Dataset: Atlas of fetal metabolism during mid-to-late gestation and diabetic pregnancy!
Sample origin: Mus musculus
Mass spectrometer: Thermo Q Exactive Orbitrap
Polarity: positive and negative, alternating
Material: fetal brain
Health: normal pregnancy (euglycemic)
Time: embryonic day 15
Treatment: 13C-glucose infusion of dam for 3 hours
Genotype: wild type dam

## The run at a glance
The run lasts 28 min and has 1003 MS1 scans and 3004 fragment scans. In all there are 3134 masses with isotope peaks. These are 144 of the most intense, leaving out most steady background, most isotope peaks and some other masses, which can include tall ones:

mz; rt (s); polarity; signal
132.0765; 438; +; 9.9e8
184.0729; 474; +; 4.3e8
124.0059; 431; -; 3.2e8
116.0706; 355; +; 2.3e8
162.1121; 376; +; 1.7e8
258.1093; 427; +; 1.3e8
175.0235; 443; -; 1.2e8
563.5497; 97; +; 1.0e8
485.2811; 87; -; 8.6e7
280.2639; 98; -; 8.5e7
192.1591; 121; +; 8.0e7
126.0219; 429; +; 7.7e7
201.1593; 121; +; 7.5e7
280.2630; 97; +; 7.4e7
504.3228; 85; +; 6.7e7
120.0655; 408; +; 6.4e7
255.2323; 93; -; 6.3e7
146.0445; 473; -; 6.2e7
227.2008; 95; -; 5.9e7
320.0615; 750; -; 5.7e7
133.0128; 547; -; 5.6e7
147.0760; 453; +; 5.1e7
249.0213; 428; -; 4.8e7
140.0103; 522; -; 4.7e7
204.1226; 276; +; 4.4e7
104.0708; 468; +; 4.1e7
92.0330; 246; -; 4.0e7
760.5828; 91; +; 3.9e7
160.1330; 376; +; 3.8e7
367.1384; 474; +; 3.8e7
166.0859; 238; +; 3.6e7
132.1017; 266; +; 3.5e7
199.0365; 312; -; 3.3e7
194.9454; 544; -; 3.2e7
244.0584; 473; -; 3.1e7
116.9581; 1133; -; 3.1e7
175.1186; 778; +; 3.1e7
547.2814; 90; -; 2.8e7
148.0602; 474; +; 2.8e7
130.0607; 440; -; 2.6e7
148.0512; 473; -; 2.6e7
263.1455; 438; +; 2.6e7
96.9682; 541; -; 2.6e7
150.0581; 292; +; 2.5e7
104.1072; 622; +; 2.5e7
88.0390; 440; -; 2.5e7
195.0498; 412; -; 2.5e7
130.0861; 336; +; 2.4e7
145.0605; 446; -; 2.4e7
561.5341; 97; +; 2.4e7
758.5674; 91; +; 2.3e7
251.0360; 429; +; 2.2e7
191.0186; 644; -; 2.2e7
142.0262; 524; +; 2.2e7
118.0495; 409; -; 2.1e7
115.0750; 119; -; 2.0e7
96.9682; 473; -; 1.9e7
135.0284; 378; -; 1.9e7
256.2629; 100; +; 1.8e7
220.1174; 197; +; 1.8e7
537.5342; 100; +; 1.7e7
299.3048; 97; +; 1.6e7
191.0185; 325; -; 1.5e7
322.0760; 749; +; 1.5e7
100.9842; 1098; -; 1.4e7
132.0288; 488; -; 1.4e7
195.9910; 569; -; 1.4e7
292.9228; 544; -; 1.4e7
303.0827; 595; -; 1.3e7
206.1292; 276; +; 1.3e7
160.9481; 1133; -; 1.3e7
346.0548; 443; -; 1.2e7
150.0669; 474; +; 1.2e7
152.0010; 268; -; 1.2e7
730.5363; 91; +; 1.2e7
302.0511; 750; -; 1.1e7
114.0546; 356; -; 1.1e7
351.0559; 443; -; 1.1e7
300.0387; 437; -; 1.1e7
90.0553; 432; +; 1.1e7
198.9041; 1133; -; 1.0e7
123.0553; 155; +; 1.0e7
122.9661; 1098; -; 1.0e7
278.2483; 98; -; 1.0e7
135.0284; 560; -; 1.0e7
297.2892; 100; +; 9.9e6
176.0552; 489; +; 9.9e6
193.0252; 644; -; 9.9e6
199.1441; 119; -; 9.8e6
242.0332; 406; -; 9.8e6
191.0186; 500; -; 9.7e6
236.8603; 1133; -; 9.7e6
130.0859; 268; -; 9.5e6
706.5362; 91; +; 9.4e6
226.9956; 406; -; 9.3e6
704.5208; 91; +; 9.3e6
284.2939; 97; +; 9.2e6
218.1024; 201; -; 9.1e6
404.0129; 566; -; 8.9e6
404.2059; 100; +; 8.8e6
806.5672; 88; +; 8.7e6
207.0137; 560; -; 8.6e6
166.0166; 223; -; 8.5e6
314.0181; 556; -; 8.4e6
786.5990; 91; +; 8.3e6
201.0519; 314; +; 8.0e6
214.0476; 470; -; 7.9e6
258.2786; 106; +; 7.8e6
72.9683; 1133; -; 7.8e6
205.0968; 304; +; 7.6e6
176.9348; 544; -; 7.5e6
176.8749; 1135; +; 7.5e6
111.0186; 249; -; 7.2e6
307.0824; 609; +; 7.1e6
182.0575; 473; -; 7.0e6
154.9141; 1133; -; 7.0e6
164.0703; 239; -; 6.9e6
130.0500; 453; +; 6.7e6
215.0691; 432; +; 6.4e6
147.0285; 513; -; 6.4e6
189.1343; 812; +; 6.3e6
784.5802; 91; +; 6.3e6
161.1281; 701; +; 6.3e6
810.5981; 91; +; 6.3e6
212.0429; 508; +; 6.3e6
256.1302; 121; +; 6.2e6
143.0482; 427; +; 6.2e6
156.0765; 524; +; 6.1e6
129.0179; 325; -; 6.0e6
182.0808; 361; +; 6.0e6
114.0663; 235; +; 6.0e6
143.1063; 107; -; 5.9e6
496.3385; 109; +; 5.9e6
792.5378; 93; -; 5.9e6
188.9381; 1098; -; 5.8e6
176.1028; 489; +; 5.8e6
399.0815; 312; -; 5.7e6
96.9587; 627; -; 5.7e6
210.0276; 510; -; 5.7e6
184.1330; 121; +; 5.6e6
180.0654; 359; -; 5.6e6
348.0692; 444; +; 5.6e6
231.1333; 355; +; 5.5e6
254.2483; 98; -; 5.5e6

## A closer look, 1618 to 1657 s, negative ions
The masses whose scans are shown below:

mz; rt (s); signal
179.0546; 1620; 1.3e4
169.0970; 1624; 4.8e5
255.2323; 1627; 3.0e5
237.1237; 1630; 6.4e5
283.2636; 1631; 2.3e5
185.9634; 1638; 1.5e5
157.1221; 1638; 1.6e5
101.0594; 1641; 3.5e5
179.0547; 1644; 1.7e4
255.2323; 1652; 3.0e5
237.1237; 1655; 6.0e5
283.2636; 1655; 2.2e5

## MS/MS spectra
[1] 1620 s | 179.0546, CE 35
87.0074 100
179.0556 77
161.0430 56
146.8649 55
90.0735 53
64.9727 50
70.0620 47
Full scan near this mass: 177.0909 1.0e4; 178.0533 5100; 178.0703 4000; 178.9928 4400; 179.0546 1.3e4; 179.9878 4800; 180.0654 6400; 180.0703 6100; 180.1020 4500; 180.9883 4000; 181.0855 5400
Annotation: Ion formula probably C6H11O6-. This ion alone may not settle the call.

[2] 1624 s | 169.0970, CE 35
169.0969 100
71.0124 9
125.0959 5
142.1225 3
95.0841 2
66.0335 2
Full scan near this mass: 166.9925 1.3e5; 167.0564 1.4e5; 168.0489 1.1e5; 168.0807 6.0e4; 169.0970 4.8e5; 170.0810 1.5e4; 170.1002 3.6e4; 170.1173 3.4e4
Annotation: Ion formula probably C8H13N2O2-. This spectrum alone may not be enough to confirm it.

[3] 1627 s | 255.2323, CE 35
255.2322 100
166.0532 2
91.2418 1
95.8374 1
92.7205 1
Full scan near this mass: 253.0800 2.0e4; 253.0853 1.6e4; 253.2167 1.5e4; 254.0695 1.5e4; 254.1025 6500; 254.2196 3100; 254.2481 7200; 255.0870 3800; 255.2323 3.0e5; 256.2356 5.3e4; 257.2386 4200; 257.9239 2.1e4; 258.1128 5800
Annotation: Ion formula C16H31O2-; adduct and structure open. A better scan would help confirm this.

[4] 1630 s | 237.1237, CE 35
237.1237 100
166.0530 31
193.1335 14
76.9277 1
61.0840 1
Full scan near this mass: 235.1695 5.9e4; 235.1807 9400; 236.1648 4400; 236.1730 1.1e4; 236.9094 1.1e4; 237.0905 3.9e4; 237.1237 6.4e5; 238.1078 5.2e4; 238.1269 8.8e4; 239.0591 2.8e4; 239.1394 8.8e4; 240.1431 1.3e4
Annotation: Ion formula probably C12H17N2O3-.

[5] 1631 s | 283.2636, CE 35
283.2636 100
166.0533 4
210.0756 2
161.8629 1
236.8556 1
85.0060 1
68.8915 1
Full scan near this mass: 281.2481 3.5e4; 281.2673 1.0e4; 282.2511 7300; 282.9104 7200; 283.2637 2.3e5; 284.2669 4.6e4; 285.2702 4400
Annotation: Ion formula probably C18H35O2-.

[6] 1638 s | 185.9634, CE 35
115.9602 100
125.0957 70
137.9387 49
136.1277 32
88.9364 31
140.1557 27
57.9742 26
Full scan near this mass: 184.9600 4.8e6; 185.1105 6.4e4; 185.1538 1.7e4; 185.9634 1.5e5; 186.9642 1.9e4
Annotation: Reads as inorganic or metal-containing ion. A better scan would help confirm this.

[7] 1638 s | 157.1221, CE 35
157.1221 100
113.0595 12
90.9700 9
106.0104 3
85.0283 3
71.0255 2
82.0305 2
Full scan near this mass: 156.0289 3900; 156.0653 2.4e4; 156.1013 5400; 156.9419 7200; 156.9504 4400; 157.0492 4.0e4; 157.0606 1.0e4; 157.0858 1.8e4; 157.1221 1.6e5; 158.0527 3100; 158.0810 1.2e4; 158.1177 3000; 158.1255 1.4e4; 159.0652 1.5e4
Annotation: Unknown.

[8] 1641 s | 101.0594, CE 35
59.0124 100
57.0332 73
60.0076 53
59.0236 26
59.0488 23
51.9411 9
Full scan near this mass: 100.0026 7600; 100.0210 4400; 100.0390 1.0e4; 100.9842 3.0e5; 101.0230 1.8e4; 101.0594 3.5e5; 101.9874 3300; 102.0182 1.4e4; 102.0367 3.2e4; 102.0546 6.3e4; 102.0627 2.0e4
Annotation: Neutral losses: C2H2O to 59.0488, C3H6 to 59.0124.

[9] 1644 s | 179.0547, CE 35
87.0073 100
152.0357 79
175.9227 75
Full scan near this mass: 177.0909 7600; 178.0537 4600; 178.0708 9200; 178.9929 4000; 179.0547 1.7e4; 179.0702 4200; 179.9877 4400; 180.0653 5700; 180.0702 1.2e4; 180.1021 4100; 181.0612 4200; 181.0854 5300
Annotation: Ion formula probably C6H11O6-. This ion alone may not settle the call.

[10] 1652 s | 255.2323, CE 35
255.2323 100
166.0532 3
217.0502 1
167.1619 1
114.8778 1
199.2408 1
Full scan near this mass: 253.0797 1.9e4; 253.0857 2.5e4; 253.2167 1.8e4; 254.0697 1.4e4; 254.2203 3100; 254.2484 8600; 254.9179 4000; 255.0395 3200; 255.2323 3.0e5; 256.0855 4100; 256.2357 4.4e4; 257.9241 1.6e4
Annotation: Ion formula probably C16H31O2-.

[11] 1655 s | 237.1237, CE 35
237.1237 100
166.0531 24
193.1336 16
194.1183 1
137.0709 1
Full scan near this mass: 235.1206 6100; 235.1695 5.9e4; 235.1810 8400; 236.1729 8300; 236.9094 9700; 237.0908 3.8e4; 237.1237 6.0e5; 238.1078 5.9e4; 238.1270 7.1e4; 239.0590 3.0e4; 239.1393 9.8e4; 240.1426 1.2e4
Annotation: Ion formula probably C12H17N2O3-. A better scan would help confirm this.

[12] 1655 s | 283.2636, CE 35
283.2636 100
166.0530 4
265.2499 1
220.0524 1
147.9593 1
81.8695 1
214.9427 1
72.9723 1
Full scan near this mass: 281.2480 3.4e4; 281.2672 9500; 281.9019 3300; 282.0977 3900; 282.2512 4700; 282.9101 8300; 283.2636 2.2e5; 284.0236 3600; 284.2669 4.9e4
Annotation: Ion formula probably C18H35O2-.

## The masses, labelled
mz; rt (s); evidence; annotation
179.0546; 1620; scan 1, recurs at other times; tentatively C6H11O6- (perhaps background, or a peak's tail)
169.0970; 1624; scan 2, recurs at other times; tentatively C8H13N2O2- (perhaps background, or a peak's tail)
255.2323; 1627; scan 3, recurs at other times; probably C16H31O2- (perhaps background, or a peak's tail)
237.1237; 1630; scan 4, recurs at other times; tentatively C12H17N2O3- (perhaps background, or a peak's tail)
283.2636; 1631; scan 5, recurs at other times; tentatively C18H35O2- (perhaps background, or a peak's tail)
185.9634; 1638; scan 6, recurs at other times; probably an inorganic or metal-containing ion (perhaps background, or a peak's tail)
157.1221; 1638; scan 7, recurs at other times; unassigned (perhaps background, or a peak's tail)
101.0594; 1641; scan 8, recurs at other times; unassigned (perhaps background, or a peak's tail)
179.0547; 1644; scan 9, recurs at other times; tentatively C6H11O6- (perhaps background, or a peak's tail)
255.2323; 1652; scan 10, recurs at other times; tentatively C16H31O2- (perhaps background, or a peak's tail)
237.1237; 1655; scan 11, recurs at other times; tentatively C12H17N2O3- (perhaps background, or a peak's tail)
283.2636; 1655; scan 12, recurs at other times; tentatively C18H35O2- (perhaps background, or a peak's tail)